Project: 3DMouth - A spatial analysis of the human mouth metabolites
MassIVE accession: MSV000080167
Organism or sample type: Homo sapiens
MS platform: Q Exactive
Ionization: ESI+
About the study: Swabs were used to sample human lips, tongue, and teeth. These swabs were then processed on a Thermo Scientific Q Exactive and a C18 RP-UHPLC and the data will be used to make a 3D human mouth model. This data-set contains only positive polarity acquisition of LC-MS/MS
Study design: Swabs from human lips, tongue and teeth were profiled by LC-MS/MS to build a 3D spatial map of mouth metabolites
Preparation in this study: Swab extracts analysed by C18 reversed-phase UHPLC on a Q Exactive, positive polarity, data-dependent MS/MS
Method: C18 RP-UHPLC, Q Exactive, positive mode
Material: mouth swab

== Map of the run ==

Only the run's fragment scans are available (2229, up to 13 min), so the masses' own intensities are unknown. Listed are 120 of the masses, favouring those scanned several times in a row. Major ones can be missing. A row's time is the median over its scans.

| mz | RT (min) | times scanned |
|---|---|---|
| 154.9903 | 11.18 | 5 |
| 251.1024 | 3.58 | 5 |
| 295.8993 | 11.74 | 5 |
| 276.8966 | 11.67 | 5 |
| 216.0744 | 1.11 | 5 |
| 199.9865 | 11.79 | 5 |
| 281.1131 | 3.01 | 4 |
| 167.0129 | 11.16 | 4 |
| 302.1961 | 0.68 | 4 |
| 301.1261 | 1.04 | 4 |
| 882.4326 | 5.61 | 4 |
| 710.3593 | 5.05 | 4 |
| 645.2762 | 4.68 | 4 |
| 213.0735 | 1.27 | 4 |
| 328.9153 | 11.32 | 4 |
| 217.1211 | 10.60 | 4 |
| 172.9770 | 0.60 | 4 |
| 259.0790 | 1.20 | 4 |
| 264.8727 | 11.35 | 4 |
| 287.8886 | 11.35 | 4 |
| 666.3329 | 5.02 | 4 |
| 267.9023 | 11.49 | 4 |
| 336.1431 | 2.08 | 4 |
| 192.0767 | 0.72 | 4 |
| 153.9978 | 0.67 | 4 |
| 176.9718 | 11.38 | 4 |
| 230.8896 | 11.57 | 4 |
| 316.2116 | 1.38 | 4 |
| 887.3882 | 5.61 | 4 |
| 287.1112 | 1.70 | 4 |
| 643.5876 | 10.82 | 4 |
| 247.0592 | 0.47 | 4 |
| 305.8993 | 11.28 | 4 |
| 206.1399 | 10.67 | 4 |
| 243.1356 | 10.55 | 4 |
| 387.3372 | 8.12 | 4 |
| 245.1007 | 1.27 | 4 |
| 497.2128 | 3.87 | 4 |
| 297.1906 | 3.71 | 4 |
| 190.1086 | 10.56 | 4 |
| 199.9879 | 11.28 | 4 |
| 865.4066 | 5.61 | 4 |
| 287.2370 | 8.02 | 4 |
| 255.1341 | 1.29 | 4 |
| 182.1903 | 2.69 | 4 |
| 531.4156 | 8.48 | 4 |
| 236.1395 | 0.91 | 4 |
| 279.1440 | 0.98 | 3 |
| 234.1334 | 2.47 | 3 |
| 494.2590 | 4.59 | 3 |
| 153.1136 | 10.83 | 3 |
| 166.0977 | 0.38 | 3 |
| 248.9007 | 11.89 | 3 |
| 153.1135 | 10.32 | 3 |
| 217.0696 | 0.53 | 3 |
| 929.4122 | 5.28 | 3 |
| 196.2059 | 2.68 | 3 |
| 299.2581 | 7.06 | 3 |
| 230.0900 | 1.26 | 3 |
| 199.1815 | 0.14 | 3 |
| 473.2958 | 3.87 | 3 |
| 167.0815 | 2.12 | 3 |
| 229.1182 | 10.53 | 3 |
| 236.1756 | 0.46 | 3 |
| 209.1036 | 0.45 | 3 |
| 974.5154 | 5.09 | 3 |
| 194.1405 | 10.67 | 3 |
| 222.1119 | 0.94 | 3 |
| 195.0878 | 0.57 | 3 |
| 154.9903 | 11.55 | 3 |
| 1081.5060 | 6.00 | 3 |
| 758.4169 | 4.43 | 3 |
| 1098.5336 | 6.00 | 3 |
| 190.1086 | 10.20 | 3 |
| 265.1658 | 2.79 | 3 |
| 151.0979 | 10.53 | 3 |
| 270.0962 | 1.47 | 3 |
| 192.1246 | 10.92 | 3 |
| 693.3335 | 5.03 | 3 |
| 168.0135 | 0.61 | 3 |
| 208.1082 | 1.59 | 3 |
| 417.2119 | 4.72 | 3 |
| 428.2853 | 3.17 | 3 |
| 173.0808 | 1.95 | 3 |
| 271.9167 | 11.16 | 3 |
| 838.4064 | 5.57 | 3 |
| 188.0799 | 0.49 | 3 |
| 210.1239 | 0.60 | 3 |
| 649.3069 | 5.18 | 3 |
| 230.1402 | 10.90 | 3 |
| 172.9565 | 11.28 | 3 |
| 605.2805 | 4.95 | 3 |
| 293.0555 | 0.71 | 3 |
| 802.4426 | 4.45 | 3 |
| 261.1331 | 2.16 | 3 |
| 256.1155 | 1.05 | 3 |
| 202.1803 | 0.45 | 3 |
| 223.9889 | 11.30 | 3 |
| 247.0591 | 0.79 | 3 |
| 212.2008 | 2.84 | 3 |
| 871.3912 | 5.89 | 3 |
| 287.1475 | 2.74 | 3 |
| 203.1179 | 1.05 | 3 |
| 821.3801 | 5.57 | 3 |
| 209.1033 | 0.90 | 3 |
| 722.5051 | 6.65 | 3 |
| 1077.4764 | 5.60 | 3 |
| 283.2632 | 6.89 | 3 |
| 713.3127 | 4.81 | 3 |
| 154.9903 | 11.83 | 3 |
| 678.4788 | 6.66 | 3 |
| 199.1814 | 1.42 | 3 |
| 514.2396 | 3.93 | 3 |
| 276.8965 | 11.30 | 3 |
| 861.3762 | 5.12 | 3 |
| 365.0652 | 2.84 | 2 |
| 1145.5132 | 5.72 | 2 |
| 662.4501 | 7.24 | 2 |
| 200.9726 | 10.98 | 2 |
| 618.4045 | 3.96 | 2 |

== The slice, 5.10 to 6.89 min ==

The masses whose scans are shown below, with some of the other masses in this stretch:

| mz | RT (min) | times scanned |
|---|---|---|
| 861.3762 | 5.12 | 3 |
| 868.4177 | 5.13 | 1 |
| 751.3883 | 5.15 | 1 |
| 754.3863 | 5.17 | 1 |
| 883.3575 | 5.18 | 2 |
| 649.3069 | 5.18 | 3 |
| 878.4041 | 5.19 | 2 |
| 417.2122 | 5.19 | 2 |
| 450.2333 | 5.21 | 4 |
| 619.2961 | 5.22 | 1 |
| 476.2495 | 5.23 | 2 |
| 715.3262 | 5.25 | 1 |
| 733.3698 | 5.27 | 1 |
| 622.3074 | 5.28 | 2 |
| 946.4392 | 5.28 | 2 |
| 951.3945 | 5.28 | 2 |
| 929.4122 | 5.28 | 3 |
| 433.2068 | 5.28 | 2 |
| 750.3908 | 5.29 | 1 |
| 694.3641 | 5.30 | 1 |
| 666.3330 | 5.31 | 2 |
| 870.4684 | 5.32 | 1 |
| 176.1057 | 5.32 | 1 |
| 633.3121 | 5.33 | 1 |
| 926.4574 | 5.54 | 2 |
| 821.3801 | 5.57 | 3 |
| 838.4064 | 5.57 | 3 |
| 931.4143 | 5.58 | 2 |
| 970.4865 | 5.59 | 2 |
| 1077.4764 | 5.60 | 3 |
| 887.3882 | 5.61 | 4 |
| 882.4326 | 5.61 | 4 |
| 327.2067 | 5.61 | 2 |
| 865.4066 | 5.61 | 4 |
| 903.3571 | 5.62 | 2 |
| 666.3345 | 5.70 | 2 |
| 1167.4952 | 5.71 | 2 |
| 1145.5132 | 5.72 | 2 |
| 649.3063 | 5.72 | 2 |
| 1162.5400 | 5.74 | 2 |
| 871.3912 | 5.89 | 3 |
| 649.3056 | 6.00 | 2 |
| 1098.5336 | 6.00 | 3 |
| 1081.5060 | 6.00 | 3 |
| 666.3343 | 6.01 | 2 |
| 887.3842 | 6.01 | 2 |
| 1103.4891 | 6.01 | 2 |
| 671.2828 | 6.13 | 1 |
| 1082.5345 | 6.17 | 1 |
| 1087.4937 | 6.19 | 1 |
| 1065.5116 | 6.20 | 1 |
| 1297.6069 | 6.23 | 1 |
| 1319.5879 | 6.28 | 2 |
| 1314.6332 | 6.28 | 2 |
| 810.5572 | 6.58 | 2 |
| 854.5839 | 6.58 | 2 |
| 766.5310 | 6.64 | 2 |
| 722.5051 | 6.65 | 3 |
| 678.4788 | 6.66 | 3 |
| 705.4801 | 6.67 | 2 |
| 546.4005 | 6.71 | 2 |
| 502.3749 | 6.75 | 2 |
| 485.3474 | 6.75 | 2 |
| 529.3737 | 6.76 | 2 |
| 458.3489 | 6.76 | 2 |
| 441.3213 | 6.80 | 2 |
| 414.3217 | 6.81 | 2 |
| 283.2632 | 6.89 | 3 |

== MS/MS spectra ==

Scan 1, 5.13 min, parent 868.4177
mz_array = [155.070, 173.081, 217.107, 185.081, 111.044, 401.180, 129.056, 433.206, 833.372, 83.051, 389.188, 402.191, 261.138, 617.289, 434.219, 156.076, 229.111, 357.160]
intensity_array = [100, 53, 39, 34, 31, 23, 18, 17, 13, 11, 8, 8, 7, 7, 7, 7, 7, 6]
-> Ion formula probably C39H66NO20+. Estimated probability 0.85.

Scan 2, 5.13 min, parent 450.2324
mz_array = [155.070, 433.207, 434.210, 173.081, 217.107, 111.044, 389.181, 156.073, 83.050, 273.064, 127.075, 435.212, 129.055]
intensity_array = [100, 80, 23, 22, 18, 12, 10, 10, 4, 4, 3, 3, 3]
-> [M+NH4]+ of C20H32O10, probably 1,4,7,14,17,20-hexaoxacyclohexacosane-8,13,21,26-tetrone, O=C1CCCCC(=O)OCCOCCOC(=O)CCCCC(=O)OCCOCCO1. Estimated probability 0.74. Likely class: Carboxylic acids and derivatives.
Structure candidates for C20H32O10 [M+NH4]+, most likely first:
1,4,7,14,17,20-hexaoxacyclohexacosane-8,13,21,26-tetrone, O=C1CCCCC(=O)OCCOCCOC(=O)CCCCC(=O)OCCOCCO1: 74%
other: 26%

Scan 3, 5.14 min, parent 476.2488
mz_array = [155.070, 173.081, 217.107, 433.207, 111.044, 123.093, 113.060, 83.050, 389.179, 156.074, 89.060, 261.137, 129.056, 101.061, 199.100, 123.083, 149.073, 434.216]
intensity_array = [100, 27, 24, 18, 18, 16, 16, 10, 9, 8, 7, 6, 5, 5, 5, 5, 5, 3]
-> Ion formula probably C22H38NO10+. Another ion of the same compound would help confirm this. Estimated probability 0.86.

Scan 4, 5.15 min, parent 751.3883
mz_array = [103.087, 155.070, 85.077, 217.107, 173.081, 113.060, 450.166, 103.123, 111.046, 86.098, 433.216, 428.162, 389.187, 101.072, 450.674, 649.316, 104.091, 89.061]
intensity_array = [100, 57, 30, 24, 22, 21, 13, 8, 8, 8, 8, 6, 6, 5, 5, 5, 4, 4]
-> Ion formula probably C34H59N2O16+. Another ion of the same compound would help confirm this. Estimated probability 0.85.

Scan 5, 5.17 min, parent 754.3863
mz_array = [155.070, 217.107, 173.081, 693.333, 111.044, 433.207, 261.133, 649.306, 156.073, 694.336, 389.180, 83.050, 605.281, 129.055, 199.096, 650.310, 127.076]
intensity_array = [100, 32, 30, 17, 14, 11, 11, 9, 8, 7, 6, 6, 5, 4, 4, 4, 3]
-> C34H60NO17+; most likely C34H56O17 as [M+NH4]+. No structure assigned. Estimated probability 0.84.

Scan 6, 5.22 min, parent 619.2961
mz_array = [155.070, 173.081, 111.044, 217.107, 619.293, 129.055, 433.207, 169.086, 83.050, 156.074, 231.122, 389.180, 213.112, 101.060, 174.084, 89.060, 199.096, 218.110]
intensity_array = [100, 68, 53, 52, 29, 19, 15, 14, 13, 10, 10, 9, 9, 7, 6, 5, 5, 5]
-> Ion formula probably C29H47O14+. Another ion of the same compound would help confirm this. Estimated probability 0.66.

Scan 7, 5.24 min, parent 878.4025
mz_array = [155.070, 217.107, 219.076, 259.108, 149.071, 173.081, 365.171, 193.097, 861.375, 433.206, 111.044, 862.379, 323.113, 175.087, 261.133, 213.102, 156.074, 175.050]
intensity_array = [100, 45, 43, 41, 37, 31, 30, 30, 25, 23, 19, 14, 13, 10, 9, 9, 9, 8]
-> Ion formula probably C41H60N5O16+. Estimated probability 0.58.

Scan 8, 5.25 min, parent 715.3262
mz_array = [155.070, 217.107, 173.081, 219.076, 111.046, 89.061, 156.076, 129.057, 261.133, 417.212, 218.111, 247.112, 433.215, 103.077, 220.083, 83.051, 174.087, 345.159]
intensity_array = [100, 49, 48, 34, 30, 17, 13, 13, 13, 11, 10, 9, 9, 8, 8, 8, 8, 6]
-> Small ions: 111.046 C6H7O2+, 103.077 C5H11O2+, 89.061 C4H9O2+, 83.051 C5H7O+.

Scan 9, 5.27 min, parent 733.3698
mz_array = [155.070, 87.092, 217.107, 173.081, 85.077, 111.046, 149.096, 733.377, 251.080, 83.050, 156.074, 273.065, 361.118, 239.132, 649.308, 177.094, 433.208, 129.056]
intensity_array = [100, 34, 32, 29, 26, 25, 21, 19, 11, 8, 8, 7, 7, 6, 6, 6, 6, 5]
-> Small ions: 111.046 C6H7O2+, 87.092 C4H11N2+, 85.077 C4H9N2+.

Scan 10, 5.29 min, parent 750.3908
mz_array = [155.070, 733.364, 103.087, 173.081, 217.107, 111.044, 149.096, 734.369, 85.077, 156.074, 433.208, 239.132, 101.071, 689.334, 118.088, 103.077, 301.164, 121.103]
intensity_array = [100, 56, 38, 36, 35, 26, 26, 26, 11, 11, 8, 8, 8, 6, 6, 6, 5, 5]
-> Tentative formulas, best first: C36H56N5O12+, score 0.23; C48H52N3O5+, score 0.14; C41H56N3O10+, score 0.10. Precursor loses NH3 to 733.364. Small ions: 121.103 C9H13+, 118.088 C5H12NO2+, 103.087 C4H11N2O+, 101.071 C4H9N2O+, 85.077 C4H9N2+.

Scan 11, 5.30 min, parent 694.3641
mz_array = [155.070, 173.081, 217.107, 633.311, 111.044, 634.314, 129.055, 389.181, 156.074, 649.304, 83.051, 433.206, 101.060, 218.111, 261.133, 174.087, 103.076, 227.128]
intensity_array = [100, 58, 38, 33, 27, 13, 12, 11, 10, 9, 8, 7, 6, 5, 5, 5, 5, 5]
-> Assigned product ions: 633.311 C30H49O14+, 217.107 C10H17O5+, 173.081 C8H13O4+. Ion formula probably C32H56NO15+. Estimated probability 0.53.

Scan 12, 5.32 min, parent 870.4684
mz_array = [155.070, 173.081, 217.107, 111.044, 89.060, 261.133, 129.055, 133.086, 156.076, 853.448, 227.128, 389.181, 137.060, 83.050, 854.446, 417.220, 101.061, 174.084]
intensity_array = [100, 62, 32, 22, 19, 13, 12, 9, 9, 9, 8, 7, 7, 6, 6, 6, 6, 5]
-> Small ions: 101.061 C5H9O2+, 89.060 C4H9O2+.

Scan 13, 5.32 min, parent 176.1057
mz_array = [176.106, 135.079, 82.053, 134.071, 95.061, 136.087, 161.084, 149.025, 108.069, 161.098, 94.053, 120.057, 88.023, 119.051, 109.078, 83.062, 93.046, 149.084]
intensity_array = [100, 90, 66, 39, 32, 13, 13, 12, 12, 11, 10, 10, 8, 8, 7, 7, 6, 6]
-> Small ions: 109.078 C6H9N2+, 83.062 C4H7N2+.

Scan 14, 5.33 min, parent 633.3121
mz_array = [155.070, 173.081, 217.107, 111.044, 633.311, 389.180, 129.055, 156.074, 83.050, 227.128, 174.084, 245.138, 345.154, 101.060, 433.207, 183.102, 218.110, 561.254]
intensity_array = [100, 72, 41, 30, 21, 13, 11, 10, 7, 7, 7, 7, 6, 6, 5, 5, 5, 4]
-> Ion formula probably C30H49O14+. Estimated probability 0.69.

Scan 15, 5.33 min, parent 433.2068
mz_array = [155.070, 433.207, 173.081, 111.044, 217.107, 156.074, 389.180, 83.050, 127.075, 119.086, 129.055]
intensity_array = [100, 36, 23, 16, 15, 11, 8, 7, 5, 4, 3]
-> [M+H]+ of C20H32O10; best candidate, uncertain: 1,4,7,14,17,20-hexaoxacyclohexacosane-8,13,21,26-tetrone, O=C1CCCCC(=O)OCCOCCOC(=O)CCCCC(=O)OCCOCCO1. Estimated probability 0.67. Likely class: Carboxylic acids and derivatives.
Structure candidates for C20H32O10 [M+H]+, most likely first:
1,4,7,14,17,20-hexaoxacyclohexacosane-8,13,21,26-tetrone, O=C1CCCCC(=O)OCCOCCOC(=O)CCCCC(=O)OCCOCCO1: 67%
other: 33%

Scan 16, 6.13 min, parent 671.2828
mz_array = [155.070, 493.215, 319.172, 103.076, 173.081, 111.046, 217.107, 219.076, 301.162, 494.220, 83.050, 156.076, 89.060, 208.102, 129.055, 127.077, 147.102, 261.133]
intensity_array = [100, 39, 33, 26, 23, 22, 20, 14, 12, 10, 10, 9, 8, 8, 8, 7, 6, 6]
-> C30H48NaO15+; most likely C30H48O15 as [M+Na]+. No structure assigned. Another ion of the same compound would help confirm this. Estimated probability 0.80.

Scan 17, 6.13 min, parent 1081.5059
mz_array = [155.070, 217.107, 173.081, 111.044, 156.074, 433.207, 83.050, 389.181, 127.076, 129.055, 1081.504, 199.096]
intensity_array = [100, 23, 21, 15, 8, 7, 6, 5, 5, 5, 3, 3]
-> Ion formula probably C50H81O25+. Estimated probability 0.56.

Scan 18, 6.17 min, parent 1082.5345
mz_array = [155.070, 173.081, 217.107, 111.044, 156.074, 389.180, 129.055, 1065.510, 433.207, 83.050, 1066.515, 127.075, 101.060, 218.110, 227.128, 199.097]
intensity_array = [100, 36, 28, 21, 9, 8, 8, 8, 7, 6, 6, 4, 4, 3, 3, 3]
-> Ion formula probably C50H84NO24+. Another ion of the same compound would help confirm this. Estimated probability 0.77.

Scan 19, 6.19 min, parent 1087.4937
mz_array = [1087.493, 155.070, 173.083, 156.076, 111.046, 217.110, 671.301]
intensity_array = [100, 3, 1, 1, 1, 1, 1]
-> Ion formula probably C50H80NaO24+. Another ion of the same compound would help confirm this. Estimated probability 0.83.

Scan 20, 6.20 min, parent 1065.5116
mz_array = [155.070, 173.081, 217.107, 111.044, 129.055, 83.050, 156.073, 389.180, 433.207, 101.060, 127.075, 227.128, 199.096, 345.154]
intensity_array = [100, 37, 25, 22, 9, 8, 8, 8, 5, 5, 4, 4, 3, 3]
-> Assigned ions: 217.107 C10H17O5+, 173.081 C8H13O4+. Ion formula probably C50H81O24+. Estimated probability 0.85.

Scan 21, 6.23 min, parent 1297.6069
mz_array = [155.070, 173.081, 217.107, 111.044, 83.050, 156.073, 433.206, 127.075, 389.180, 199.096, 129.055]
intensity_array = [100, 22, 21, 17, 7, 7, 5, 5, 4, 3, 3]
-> Ion formula probably C60H97O30+. Estimated probability 0.66.

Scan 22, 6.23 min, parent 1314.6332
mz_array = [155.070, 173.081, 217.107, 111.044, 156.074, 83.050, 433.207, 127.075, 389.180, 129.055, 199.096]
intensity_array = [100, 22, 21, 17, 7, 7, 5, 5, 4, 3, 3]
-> C60H100NO30+; most likely C30H48O15 as [2M+NH4]+. No structure assigned. Estimated probability 0.89. Likely class: Carboxylic acids and derivatives. Another ion of the same compound would help confirm this.

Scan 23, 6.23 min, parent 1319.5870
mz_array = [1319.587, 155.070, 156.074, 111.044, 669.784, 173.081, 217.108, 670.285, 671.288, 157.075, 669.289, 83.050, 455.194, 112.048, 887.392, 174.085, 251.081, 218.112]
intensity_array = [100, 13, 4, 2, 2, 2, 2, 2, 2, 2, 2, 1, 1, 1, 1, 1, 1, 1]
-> Appears at about the same time as scan 22, and the two masses fit one molecule, C30H48O15, as [2M+NH4]+ there and [2M+Na]+ here. The ion is then C60H96NaO30+.

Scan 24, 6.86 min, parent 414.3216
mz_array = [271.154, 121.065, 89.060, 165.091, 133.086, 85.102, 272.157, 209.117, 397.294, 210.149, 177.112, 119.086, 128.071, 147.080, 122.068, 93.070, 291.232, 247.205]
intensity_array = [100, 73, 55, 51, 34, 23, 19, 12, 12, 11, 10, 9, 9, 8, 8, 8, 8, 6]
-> The ion is C23H44NO5+. Estimated probability 1.00.

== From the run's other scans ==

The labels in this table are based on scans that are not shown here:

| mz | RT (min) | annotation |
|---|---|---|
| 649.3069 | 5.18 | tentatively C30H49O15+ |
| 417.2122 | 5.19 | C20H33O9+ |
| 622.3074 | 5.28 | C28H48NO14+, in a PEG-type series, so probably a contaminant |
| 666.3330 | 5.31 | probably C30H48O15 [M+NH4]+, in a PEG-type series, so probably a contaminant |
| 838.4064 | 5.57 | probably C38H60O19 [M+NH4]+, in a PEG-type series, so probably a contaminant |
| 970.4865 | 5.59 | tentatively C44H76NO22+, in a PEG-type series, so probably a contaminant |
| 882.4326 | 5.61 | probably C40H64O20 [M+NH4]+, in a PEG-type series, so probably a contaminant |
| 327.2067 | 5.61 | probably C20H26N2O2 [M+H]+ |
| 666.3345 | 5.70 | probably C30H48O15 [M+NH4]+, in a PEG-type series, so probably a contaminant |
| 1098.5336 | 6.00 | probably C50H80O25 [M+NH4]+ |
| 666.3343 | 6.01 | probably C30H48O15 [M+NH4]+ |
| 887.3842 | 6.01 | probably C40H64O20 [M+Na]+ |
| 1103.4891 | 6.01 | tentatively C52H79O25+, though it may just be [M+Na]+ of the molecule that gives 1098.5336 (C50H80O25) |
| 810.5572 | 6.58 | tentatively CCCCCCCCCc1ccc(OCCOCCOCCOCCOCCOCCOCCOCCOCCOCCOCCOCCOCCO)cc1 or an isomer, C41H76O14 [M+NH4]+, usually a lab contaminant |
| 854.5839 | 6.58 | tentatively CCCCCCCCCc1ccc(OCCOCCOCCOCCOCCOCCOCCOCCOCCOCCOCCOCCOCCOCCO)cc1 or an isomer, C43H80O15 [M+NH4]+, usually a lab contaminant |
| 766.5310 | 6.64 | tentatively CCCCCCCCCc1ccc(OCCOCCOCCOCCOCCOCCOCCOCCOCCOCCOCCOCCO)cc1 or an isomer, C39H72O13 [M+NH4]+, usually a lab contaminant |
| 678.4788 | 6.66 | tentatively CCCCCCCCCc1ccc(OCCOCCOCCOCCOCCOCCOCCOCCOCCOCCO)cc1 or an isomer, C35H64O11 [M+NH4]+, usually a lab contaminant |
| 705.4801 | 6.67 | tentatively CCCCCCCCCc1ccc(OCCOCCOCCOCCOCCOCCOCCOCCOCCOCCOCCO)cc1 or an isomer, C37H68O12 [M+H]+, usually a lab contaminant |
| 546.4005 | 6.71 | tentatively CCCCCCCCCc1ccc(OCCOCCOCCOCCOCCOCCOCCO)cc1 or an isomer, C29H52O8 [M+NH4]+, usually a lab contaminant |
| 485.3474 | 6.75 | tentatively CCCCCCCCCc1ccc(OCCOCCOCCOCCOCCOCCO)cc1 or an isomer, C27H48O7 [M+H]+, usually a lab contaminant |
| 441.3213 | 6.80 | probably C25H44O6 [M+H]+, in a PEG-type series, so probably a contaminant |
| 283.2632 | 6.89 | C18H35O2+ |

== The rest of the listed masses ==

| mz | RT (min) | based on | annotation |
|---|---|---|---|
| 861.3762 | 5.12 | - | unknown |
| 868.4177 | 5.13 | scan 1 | tentatively C39H66NO20+ |
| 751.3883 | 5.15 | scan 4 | tentatively C34H59N2O16+ |
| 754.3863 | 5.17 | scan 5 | probably C34H56O17 [M+NH4]+, in a PEG-type series, so probably a contaminant |
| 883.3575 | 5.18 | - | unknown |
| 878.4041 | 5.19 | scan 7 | tentatively C41H60N5O16+ |
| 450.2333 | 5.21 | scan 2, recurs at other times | likely 1,4,7,14,17,20-hexaoxacyclohexacosane-8,13,21,26-tetrone, C20H32O10 [M+NH4]+, usually a lab contaminant (perhaps background, or a peak's tail) |
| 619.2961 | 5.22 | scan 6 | tentatively C29H47O14+ |
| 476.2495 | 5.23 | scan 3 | tentatively C22H38NO10+ |
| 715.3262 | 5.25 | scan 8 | unknown |
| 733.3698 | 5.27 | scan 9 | unknown |
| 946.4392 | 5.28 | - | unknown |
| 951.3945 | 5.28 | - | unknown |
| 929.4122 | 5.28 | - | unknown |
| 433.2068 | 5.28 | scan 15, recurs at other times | tentatively 1,4,7,14,17,20-hexaoxacyclohexacosane-8,13,21,26-tetrone, C20H32O10 [M+H]+, usually a lab contaminant (perhaps background, or a peak's tail) |
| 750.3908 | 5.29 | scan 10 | unknown |
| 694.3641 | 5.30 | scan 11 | tentatively C32H56NO15+ |
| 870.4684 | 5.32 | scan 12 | unknown |
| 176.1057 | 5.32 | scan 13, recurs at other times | unknown (perhaps background, or a peak's tail) |
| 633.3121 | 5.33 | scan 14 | tentatively C30H49O14+ |
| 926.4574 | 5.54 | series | probably an ethoxylated polymer, in a series with steps of C2H4O |
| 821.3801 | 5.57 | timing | probably [M+H]+ of the molecule that gives 838.4064 (C38H60O19), in a PEG-type series, so probably a contaminant |
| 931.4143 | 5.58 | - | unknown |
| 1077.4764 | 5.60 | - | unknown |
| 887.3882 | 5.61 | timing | probably [M+Na]+ of the molecule that gives 882.4326 (C40H64O20), in a PEG-type series, so probably a contaminant |
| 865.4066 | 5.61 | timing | probably [M+H]+ of the molecule that gives 882.4326 (C40H64O20), in a PEG-type series, so probably a contaminant |
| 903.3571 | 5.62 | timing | probably [M+K]+ of the molecule that gives 882.4326 (C40H64O20), in a PEG-type series, so probably a contaminant |
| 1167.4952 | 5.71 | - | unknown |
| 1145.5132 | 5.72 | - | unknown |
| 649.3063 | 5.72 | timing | probably [M+H]+ of the molecule that gives 666.3345 (C30H48O15), in a PEG-type series, so probably a contaminant |
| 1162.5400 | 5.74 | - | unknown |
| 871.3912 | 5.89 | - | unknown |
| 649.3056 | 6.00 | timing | probably [M+H]+ of the molecule that gives 666.3343 (C30H48O15) |
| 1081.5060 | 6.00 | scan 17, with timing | probably [M+H]+ of the molecule that gives 1098.5336 (C50H80O25) |
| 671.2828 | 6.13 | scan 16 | probably C30H48O15 [M+Na]+ |
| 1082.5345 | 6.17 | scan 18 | tentatively C50H84NO24+ |
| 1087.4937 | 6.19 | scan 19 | tentatively C50H80NaO24+ |
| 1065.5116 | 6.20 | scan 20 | tentatively C50H81O24+ |
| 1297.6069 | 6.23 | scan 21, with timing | probably [2M+H]+ of the molecule that gives 1314.6332 (C30H48O15) |
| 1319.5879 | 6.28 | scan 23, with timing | probably [2M+Na]+ of the molecule that gives 1314.6332 (C30H48O15) |
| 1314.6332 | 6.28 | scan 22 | probably C30H48O15 [2M+NH4]+ |
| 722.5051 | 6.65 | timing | probably [M+NH4]+ of the molecule that gives 705.4801 (C37H68O12), usually a lab contaminant |
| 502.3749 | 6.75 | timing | probably [M+NH4]+ of the molecule that gives 485.3474 (tentatively CCCCCCCCCc1ccc(OCCOCCOCCOCCOCCOCCO)cc1 or an isomer), usually a lab contaminant |
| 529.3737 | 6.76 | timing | probably [M+H]+ of the molecule that gives 546.4005 (tentatively CCCCCCCCCc1ccc(OCCOCCOCCOCCOCCOCCOCCO)cc1 or an isomer), usually a lab contaminant |
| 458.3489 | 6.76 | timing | probably [M+NH4]+ of the molecule that gives 441.3213 (C25H44O6), in a PEG-type series, so probably a contaminant |
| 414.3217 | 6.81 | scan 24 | C23H44NO5+, in a PEG-type series, so probably a contaminant |

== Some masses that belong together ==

- At 5.57 min, 2 masses probably come from one molecule, C38H60O19, in a PEG-type series, so probably a contaminant: 838.4064 [M+NH4]+ and 821.3801 [M+H]+.
- At 5.61 min, 4 masses probably come from one molecule, C40H64O20, in a PEG-type series, so probably a contaminant: 882.4326 [M+NH4]+, 865.4066 [M+H]+, 887.3882 [M+Na]+ and 903.3571 [M+K]+.
- At 5.70 min, 2 masses probably come from one molecule, C30H48O15, in a PEG-type series, so probably a contaminant: 666.3345 [M+NH4]+ and 649.3063 [M+H]+.
- At 6.00 min, 2 masses probably come from one molecule, C50H80O25: 1098.5336 [M+NH4]+ and 1081.5060 [M+H]+.
- At 6.01 min, 2 masses probably come from one molecule, C30H48O15: 666.3343 [M+NH4]+ and 649.3056 [M+H]+.
- At 6.28 min, 3 masses probably come from one molecule, C30H48O15: 1314.6332 [2M+NH4]+, 1297.6069 [2M+H]+ and 1319.5879 [2M+Na]+.
- At 6.67 min, 2 masses probably come from one molecule, tentatively CCCCCCCCCc1ccc(OCCOCCOCCOCCOCCOCCOCCOCCOCCOCCOCCO)cc1 or an isomer (C37H68O12), usually a lab contaminant: 705.4801 [M+H]+ and 722.5051 [M+NH4]+.
- At 6.71 min, 2 masses probably come from one molecule, tentatively CCCCCCCCCc1ccc(OCCOCCOCCOCCOCCOCCOCCO)cc1 or an isomer (C29H52O8), usually a lab contaminant: 546.4005 [M+NH4]+ and 529.3737 [M+H]+.
- At 6.75 min, 2 masses probably come from one molecule, tentatively CCCCCCCCCc1ccc(OCCOCCOCCOCCOCCOCCO)cc1 or an isomer (C27H48O7), usually a lab contaminant: 485.3474 [M+H]+ and 502.3749 [M+NH4]+.
- At 6.80 min, 2 masses probably come from one molecule, C25H44O6, in a PEG-type series, so probably a contaminant: 441.3213 [M+H]+ and 458.3489 [M+NH4]+.